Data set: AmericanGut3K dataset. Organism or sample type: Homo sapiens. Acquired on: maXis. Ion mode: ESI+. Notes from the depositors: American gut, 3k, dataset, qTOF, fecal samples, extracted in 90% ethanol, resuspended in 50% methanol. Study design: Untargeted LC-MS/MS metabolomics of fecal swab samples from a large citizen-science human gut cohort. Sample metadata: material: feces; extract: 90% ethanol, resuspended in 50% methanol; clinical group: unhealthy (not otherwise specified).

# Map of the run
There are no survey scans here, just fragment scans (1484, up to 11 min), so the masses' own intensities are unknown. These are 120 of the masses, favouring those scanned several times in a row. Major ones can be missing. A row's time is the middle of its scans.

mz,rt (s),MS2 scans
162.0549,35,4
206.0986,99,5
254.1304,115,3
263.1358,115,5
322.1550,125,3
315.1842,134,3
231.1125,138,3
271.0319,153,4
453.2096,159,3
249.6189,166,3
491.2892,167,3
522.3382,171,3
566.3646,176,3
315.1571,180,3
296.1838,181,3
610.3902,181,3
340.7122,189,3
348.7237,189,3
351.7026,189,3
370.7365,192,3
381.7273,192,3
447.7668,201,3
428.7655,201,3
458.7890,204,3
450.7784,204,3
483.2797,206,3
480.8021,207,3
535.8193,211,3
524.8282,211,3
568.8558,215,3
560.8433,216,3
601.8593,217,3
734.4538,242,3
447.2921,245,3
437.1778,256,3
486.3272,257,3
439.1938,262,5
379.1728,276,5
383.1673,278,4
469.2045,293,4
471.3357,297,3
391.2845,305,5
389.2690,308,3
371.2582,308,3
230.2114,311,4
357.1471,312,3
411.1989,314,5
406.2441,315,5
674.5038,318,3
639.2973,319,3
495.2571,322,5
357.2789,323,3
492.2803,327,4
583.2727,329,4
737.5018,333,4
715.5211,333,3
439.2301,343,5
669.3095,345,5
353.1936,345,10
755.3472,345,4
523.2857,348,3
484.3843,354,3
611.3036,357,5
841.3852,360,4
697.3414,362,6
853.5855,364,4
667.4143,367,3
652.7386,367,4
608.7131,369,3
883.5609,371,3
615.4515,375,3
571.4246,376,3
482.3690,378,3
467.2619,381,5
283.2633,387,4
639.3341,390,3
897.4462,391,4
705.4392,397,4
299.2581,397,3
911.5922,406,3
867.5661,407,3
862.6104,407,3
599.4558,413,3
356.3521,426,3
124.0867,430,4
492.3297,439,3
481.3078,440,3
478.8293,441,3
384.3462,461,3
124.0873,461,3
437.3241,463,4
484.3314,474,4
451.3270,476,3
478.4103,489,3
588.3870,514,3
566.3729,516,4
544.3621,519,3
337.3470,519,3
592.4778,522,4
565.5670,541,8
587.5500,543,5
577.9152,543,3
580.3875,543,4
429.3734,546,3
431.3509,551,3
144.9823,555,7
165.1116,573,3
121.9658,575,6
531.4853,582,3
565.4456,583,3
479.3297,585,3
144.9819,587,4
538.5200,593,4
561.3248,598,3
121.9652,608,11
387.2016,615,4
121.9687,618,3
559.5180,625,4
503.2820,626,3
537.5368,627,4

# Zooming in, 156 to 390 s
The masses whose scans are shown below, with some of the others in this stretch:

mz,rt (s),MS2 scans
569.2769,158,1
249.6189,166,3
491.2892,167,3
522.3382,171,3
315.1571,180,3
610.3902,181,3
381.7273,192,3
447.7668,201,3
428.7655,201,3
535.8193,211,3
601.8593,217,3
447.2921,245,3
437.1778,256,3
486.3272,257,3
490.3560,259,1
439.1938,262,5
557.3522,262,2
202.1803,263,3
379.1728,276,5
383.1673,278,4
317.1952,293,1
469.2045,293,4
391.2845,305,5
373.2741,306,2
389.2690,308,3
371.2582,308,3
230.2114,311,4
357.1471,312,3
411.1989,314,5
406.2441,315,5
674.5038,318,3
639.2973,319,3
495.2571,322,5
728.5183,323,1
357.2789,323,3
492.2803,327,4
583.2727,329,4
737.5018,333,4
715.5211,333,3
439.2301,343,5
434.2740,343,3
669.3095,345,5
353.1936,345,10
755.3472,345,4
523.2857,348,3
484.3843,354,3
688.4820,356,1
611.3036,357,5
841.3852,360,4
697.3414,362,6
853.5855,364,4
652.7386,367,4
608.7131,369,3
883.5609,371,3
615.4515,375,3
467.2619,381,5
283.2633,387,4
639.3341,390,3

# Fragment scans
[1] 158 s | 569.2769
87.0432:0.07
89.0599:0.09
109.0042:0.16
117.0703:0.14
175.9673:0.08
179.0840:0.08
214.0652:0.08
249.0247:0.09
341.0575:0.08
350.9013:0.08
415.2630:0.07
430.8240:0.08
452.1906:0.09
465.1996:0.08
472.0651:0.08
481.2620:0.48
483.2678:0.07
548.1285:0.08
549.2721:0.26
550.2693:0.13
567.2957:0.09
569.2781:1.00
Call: Mass differences fit HF to 549.2721. Small ions: 117.0703 C9H9+, 89.0599 C4H9O2+, 87.0432 C4H7O2+. Commonly read as 89.0599 (polyethylene glycol unit), though other structures fit.

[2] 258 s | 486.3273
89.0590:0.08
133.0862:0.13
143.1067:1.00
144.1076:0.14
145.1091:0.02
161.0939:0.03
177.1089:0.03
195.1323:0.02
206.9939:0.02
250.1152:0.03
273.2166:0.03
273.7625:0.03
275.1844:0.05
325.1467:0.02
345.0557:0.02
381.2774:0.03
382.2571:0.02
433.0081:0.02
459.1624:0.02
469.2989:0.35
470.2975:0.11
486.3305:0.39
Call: Likely formula C22H44O10 ([M+NH4]+, ion C22H48NO10+). Estimated probability 0.96.
Structure candidates for C22H44O10 [M+NH4]+, most likely first: 45% CCCCCC(=O)OCCOCCOCCOCCOCCOCCOCCOCCO; 55% something else
Annotated peaks: 89.0590 C4H9O2+; 143.1067 C8H15O2+; 469.2989 C22H45O10+ loss of NH3; 470.2975 C21H44NO10+ loss of CH4; 486.3305 C22H48NO10+ precursor

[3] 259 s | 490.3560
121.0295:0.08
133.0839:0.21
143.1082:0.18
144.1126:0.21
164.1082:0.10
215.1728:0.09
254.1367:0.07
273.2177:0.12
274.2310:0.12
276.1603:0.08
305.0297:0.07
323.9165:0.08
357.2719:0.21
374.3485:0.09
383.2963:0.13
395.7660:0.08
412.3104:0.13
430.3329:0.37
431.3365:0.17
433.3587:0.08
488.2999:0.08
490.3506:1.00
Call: Tentative composition C29H48NO5+. This scan alone may not settle the call.

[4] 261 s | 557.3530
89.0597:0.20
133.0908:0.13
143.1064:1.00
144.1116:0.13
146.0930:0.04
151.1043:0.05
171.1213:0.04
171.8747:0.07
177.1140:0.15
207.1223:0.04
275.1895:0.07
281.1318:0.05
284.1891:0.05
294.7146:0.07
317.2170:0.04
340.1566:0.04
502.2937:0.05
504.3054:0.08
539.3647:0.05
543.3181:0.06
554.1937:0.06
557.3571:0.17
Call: Composition C26H53O12+; not identified further. Estimated probability 0.95.
Annotated peaks: 89.0597 C4H9O2+; 143.1064 C8H15O2+; 207.1223 C9H19O5+; 557.3571 C26H53O12+ precursor

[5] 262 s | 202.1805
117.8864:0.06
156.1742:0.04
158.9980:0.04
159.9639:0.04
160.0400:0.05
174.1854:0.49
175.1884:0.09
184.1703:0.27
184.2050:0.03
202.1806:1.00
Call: Likely formula C11H23NO2 ([M+H]+, ion C11H24NO2+). Estimated probability 0.95.
Structure candidates for C11H23NO2 [M+H]+, most likely first: 18% CCCCCCCCN(C=O)CCO (in silico); 82% something else
Annotated peaks: 156.1742 C10H22N+ loss of CH2O2; 174.1854 C10H24NO+ loss of CO; 184.1703 C11H22NO+ loss of H2O; 202.1806 C11H24NO2+ precursor

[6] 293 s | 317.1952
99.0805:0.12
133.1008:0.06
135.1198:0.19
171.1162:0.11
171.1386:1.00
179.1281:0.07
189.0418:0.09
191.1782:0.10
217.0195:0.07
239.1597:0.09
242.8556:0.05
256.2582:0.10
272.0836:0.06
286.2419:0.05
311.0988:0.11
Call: Small ions: 171.1386 C10H19O2+, 99.0805 C6H11O+. Ranked ion formulas (unconfirmed): C16H29O6+ 0.49.

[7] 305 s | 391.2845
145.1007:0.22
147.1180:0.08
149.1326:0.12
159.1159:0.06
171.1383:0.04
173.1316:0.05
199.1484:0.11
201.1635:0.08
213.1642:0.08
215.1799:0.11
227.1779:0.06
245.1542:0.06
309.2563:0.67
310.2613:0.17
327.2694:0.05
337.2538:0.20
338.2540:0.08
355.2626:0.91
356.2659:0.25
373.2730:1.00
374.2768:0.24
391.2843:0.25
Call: Tentative: 12-Ketolithocholic acid (C24H38O4, [M+H]+), CC(CCC(=O)O)C1CCC2C3CCC4CC(O)CCC4(C)C3CC(=O)C12C, or a close isomer. Class: Lipids and lipid-like molecules > Steroids and steroid derivatives.
Annotated peaks: 145.1007 C11H13+; 149.1326 C11H17+; 199.1484 C15H19+ loss of C9H20O4; 201.1635 C15H21+ loss of C9H18O4; 213.1642 C16H21+ loss of C8H18O4; 215.1799 C16H23+ loss of C8H16O4; 227.1779 C17H23+ loss of C7H16O4; 245.1542 C16H21O2+ loss of C8H18O2; 309.2563 C23H33+; 327.2694 C23H35O+ loss of CH2O2 + H2O; 337.2538 C24H33O+ loss of 3 H2O; 355.2626 C24H35O2+ loss of 2 H2O; 373.2730 C24H37O3+ loss of H2O; 391.2843 C24H39O4+ precursor

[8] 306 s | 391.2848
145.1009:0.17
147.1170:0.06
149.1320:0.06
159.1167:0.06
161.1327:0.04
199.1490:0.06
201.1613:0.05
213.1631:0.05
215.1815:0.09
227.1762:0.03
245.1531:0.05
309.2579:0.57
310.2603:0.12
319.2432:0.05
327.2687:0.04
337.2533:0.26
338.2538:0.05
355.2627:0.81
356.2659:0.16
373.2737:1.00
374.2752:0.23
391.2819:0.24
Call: Neutral formula C24H38O4 ([M+H]+); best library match 12-Ketolithocholic acid, SMILES CC(CCC(=O)O)C1CCC2C3CCC4CC(O)CCC4(C)C3CC(=O)C12C.
Annotated peaks: 145.1009 C11H13+; 149.1320 C11H17+; 161.1327 C12H17+; 199.1490 C15H19+ loss of C9H20O4; 213.1631 C16H21+ loss of C8H18O4; 245.1531 C16H21O2+ loss of C8H18O2; 309.2579 C23H33+; 319.2432 C24H31+; 327.2687 C23H35O+ loss of CH2O2 + H2O; 337.2533 C24H33O+ loss of 3 H2O; 355.2627 C24H35O2+ loss of 2 H2O; 373.2737 C24H37O3+ loss of H2O; 391.2819 C24H39O4+ precursor

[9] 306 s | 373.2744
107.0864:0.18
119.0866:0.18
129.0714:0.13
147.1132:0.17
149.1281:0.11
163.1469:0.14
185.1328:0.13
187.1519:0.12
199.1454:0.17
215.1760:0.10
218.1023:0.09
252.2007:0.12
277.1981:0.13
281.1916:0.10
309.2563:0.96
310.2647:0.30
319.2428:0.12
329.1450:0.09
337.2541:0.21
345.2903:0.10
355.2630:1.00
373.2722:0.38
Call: Appears at about the same time as scan 8, and the two masses fit one molecule, C24H38O4, as [M+H]+ there and [M+H-H2O]+ here. So this ion is probably C24H37O3+.
Annotated peaks: 163.1469 C12H19+; 185.1328 C14H17+ loss of C10H20O3; 309.2563 C23H33+ loss of CH2O2 + H2O; 310.2647 C23H34+•; 319.2428 C24H31+ loss of 3 H2O; 337.2541 C24H33O+ loss of 2 H2O; 355.2630 C24H35O2+ loss of H2O; 373.2722 C24H37O3+ precursor

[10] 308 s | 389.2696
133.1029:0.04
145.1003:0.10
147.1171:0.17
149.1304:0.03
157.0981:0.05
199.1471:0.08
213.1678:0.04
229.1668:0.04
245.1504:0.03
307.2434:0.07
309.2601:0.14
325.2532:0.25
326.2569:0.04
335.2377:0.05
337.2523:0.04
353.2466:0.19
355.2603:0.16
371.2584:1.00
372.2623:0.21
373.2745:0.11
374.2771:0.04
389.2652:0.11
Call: Composition C24H37O4+; not identified further. Estimated probability 1.00.
Annotated peaks: 145.1003 C11H13+; 147.1171 C11H15+; 199.1471 C15H19+ loss of C9H18O4; 307.2434 C23H31+; 325.2532 C23H33O+ loss of CH2O2 + H2O; 335.2377 C24H31O+ loss of 3 H2O; 353.2466 C24H33O2+ loss of 2 H2O; 371.2584 C24H35O3+ loss of H2O; 389.2652 C24H37O4+ precursor

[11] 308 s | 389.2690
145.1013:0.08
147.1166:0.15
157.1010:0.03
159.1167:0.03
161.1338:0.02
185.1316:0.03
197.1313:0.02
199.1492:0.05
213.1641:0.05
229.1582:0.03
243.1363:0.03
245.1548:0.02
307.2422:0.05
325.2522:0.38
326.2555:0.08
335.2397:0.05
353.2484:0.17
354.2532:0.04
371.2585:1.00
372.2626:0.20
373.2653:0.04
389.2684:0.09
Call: Composition C24H37O4+; not identified further. Estimated probability 1.00.
Annotated peaks: 145.1013 C11H13+; 147.1166 C11H15+; 213.1641 C16H21+ loss of C8H16O4; 307.2422 C23H31+; 325.2522 C23H33O+ loss of CH2O2 + H2O; 353.2484 C24H33O2+ loss of 2 H2O; 371.2585 C24H35O3+ loss of H2O; 389.2684 C24H37O4+ precursor

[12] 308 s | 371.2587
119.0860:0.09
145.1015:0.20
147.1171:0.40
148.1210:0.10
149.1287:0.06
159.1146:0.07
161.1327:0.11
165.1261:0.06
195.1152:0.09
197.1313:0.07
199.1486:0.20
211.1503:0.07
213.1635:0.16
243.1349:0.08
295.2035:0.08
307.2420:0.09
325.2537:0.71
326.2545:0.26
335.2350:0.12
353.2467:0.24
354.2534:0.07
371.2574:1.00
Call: Composition C24H35O3+; not identified further. Estimated probability 1.00. Likely class: Steroids and steroid derivatives. May be an in-source fragment.
Annotated peaks: 119.0860 C9H11+; 145.1015 C11H13+; 147.1171 C11H15+; 161.1327 C12H17+; 165.1261 C11H17O+; 195.1152 C15H15+ loss of C9H20O3; 197.1313 C15H17+ loss of C9H18O3; 199.1486 C15H19+ loss of C9H16O3; 213.1635 C16H21+ loss of C8H14O3; 295.2035 C21H27O+ loss of C3H8O2; 307.2420 C23H31+ loss of CH2O2 + H2O; 325.2537 C23H33O+ loss of CH2O2; 335.2350 C24H31O+ loss of 2 H2O; 353.2467 C24H33O2+ loss of H2O; 371.2574 C24H35O3+ precursor

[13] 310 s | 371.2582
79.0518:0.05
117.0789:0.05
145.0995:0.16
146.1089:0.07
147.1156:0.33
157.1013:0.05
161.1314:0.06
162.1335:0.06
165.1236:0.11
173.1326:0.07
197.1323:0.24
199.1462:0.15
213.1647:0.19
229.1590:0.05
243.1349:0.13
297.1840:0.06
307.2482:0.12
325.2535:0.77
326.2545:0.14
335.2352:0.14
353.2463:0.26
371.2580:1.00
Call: Composition C24H35O3+; not identified further. Estimated probability 1.00. Likely class: Steroids and steroid derivatives. May be an in-source fragment.
Annotated peaks: 147.1156 C11H15+; 157.1013 C12H13+; 161.1314 C12H17+; 173.1326 C13H17+ loss of C11H18O3; 197.1323 C15H17+ loss of C9H18O3; 213.1647 C16H21+ loss of C8H14O3; 229.1590 C16H21O+ loss of C8H14O2; 297.1840 C20H25O2+ loss of C4H10O; 325.2535 C23H33O+ loss of CH2O2; 335.2352 C24H31O+ loss of 2 H2O; 353.2463 C24H33O2+ loss of H2O; 371.2580 C24H35O3+ precursor

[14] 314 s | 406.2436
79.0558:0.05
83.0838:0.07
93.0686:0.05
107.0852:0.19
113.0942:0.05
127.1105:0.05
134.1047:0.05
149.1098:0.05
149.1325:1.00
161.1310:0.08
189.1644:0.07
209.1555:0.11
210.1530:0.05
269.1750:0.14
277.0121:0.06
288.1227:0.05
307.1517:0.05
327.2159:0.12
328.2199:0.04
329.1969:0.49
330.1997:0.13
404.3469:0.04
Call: Likely formula C19H32O8 ([M+NH4]+, ion C19H36NO8+). Estimated probability 0.94. Likely class: Carboxylic acids and derivatives.
Annotated peaks: 107.0852 C8H11+; 127.1105 C8H15O+; 149.1325 C11H17+; 189.1644 C14H21+; 269.1750 C15H25O4+ loss of C4H11NO4; 307.1517 C17H23O5+; 327.2159 C18H31O5+ loss of CH5NO3; 329.1969 C17H29O6+ loss of C2H7NO2

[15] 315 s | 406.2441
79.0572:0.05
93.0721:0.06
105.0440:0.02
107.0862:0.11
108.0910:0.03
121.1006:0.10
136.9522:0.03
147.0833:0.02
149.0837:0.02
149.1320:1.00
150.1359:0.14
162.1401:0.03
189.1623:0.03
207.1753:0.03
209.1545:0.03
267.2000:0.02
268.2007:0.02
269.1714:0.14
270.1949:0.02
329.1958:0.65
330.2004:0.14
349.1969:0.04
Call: Likely formula C19H32O8 ([M+NH4]+, ion C19H36NO8+). Estimated probability 0.97. Likely class: Carboxylic acids and derivatives.
Annotated peaks: 107.0862 C8H11+; 121.1006 C9H13+; 149.1320 C11H17+; 329.1958 C17H29O6+ loss of C2H7NO2

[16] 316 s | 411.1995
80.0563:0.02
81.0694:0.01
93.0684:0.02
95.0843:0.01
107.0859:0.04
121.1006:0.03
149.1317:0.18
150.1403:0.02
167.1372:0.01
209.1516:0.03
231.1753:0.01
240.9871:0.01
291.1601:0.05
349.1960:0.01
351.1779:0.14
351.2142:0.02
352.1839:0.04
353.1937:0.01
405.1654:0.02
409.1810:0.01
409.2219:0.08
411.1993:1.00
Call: Elutes with scan 14, and the two masses fit one molecule, C19H32O8, as [M+NH4]+ there and [M+Na]+ here. That would make the ion C19H32NaO8+.
Annotated peaks: 81.0694 C6H9+; 95.0843 C7H11+; 107.0859 C8H11+; 121.1006 C9H13+; 149.1317 C11H17+; 209.1516 C11H22NaO2+; 231.1753 C16H23O+; 291.1601 C17H23O4+; 349.1960 C18H30NaO5+ loss of CH2O3; 351.1779 C17H28NaO6+ loss of C2H4O2; 411.1993 C19H32NaO8+ precursor

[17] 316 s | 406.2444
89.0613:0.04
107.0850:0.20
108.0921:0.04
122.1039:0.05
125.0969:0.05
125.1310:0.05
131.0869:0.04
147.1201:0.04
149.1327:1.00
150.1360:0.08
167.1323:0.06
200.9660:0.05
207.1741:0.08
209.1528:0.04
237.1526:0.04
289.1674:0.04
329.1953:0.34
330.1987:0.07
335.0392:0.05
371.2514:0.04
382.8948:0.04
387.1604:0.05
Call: Likely formula C19H32O8 ([M+NH4]+, ion C19H36NO8+). Estimated probability 0.93. Likely class: Carboxylic acids and derivatives.
Annotated peaks: 107.0850 C8H11+; 149.1327 C11H17+; 207.1741 C14H23O+ loss of C5H13NO7; 209.1528 C13H21O2+ loss of C6H15NO6; 329.1953 C17H29O6+ loss of C2H7NO2

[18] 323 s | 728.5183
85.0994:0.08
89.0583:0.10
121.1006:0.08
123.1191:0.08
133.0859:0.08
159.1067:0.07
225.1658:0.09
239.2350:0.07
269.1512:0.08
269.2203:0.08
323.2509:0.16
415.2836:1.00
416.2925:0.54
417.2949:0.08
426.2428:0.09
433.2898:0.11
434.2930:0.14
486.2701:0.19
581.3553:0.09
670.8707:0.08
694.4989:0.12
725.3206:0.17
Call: Small ions: 121.1006 C9H13+.

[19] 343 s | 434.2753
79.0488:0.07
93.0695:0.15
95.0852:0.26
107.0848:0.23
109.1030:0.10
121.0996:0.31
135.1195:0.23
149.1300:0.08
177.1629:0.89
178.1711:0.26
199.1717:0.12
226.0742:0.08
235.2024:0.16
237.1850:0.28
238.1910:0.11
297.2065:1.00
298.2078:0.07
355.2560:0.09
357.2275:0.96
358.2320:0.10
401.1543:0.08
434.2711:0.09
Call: Likely formula C21H36O8 ([M+NH4]+, ion C21H40NO8+). Estimated probability 0.97. Likely class: Carboxylic acids and derivatives.
Structure candidates for C21H36O8 [M+NH4]+, most likely first: 7% [7-acetyloxy-4,4-bis(3-acetyloxypropyl)heptyl] acetate, CC(=O)OCCCC(CCCOC(C)=O)(CCCOC(C)=O)CCCOC(C)=O; 5% [(2S,3S,4R)-2,3,4-triacetyloxytridecyl] acetate, CCCCCCCCCC(OC(C)=O)C(OC(C)=O)C(COC(C)=O)OC(C)=O; 88% something else
Annotated peaks: 93.0695 C7H9+; 95.0852 C7H11+; 107.0848 C8H11+; 177.1629 C13H21+; 237.1850 C15H25O2+ loss of C6H15NO6; 297.2065 C17H29O4+ loss of C4H11NO4; 357.2275 C19H33O6+ loss of C2H7NO2

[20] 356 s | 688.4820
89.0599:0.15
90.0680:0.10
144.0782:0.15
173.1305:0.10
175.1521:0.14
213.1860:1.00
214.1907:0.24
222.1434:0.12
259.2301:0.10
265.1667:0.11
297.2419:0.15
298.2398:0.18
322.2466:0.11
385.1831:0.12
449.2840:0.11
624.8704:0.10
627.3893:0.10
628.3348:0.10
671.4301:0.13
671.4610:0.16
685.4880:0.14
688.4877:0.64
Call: Tentative composition C33H70NO13+. The call may need more than this one scan.

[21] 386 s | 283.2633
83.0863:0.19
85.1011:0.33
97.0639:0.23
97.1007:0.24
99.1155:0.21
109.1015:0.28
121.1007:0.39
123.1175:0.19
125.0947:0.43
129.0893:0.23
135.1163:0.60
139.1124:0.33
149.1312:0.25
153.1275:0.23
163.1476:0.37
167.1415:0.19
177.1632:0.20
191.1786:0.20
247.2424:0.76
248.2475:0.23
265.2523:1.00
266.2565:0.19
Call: Composition C18H35O2+; not identified further. Estimated probability 1.00.
Annotated peaks: 83.0863 C6H11+; 85.1011 C6H13+ loss of C12H22O2; 97.0639 C6H9O+ loss of C12H26O; 97.1007 C7H13+ loss of C11H22O2; 109.1015 C8H13+ loss of C10H22O2; 121.1007 C9H13+; 123.1175 C9H15+ loss of C9H20O2; 135.1163 C10H15+; 139.1124 C9H15O+ loss of C9H20O; 149.1312 C11H17+; 153.1275 C10H17O+ loss of C8H18O; 247.2424 C18H31+ loss of 2 H2O; 265.2523 C18H33O+ loss of H2O

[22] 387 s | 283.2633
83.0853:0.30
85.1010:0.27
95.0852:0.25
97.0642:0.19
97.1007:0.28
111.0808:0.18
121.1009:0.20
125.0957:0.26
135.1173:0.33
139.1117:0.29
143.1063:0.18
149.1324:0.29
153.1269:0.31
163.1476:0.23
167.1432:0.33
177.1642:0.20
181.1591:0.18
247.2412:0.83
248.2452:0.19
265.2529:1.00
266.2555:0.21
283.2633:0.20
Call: Composition C18H35O2+; not identified further. Estimated probability 1.00.
Annotated peaks: 83.0853 C6H11+; 85.1010 C6H13+ loss of C12H22O2; 95.0852 C7H11+ loss of C11H24O2; 97.0642 C6H9O+ loss of C12H26O; 97.1007 C7H13+ loss of C11H22O2; 111.0808 C7H11O+ loss of C11H24O; 121.1009 C9H13+; 125.0957 C8H13O+ loss of C10H22O; 135.1173 C10H15+; 139.1117 C9H15O+ loss of C9H20O; 143.1063 C8H15O2+ loss of C10H20; 149.1324 C11H17+; 153.1269 C10H17O+ loss of C8H18O; 167.1432 C11H19O+ loss of C7H16O; 181.1591 C12H21O+ loss of C6H14O; 247.2412 C18H31+ loss of 2 H2O; 265.2529 C18H33O+ loss of H2O; 283.2633 C18H35O2+ precursor

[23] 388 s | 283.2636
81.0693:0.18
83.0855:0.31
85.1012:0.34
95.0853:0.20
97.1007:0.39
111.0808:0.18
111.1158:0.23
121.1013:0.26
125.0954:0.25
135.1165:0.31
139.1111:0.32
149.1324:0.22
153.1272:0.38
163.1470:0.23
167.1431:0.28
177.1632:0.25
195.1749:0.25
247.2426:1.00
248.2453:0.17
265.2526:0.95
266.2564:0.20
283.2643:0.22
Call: Composition C18H35O2+; not identified further. Estimated probability 1.00.
Annotated peaks: 81.0693 C6H9+; 83.0855 C6H11+; 85.1012 C6H13+ loss of C12H22O2; 95.0853 C7H11+ loss of C11H24O2; 97.1007 C7H13+ loss of C11H22O2; 111.0808 C7H11O+ loss of C11H24O; 111.1158 C8H15+ loss of C10H20O2; 121.1013 C9H13+; 125.0954 C8H13O+ loss of C10H22O; 135.1165 C10H15+; 139.1111 C9H15O+ loss of C9H20O; 149.1324 C11H17+; 153.1272 C10H17O+ loss of C8H18O; 167.1431 C11H19O+ loss of C7H16O; 195.1749 C13H23O+ loss of C5H12O; 247.2426 C18H31+ loss of 2 H2O; 265.2526 C18H33O+ loss of H2O; 283.2643 C18H35O2+ precursor

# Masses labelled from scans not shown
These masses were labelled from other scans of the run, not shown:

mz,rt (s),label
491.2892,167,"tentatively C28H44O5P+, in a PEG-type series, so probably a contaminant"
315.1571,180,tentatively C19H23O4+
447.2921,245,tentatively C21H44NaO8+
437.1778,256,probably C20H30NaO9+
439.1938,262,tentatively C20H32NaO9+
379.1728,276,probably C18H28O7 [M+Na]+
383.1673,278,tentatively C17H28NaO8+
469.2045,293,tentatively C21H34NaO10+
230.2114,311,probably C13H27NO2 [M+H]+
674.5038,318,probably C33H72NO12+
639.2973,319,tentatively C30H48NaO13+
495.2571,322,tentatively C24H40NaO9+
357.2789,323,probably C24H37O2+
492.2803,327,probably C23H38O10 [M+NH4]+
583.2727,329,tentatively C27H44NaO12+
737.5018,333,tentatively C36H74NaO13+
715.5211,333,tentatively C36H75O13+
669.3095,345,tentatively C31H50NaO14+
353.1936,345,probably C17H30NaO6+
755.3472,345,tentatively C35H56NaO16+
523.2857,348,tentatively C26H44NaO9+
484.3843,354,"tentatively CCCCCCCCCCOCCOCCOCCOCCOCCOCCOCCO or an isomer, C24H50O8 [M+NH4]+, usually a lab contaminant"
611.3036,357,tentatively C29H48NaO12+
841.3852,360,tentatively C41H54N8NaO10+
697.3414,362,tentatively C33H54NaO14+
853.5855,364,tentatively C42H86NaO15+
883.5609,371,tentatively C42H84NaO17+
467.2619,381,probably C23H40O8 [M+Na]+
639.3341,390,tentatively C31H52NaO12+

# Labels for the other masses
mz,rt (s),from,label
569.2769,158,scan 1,unlabelled
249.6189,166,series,"probably a PEG-type polymer or detergent, one of a series 44.026 Da apart in neutral mass"
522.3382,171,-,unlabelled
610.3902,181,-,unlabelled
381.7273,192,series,"probably a PEG-type polymer or detergent, one of a series 44.026 Da apart in neutral mass"
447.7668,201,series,"probably a PEG-type polymer or detergent, one of a series 44.026 Da apart in neutral mass"
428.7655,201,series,"probably a PEG-type polymer or detergent, one of a series 44.026 Da apart in neutral mass"
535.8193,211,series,"probably a PEG-type polymer or detergent, one of a series 44.026 Da apart in neutral mass"
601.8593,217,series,"probably a PEG-type polymer or detergent, one of a series 44.026 Da apart in neutral mass"
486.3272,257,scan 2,"probably C22H44O10 [M+NH4]+, in a PEG-type series, so probably a contaminant"
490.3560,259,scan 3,tentatively C29H48NO5+
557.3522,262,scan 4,"C26H53O12+, in a PEG-type series, so probably a contaminant"
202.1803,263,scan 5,probably C11H23NO2 [M+H]+
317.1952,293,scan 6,unlabelled
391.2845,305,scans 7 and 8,"putatively 12-Ketolithocholic acid, C24H38O4 [M+H]+"
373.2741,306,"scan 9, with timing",probably [M+H-H2O]+ of the molecule that gives 391.2845 (putatively 12-Ketolithocholic acid)
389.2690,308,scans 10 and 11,C24H37O4+
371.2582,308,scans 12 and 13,C24H35O3+
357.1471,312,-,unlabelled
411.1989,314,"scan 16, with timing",probably [M+Na]+ of the molecule that gives 406.2441 (C19H32O8)
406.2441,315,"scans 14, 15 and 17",probably C19H32O8 [M+NH4]+
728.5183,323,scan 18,unlabelled
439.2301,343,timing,probably [M+Na]+ of the molecule that gives 434.2740 (C21H36O8)
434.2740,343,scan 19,probably C21H36O8 [M+NH4]+
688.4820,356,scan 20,tentatively C33H70NO13+
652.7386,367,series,"probably a PEG-type polymer or detergent, one of a series 44.026 Da apart in neutral mass"
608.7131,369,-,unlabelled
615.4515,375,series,"probably a PEG-type polymer or detergent, one of a series 44.026 Da apart in neutral mass"
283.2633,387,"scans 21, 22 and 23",C18H35O2+

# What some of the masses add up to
- At 305 s, 2 masses probably come from one molecule, putatively 12-Ketolithocholic acid (C24H38O4): 391.2845 [M+H]+ and 373.2741 [M+H-H2O]+.
- At 315 s, 2 masses probably come from one molecule, C19H32O8: 406.2441 [M+NH4]+ and 411.1989 [M+Na]+.
- At 343 s, 2 masses probably come from one molecule, C21H36O8: 434.2740 [M+NH4]+ and 439.2301 [M+Na]+.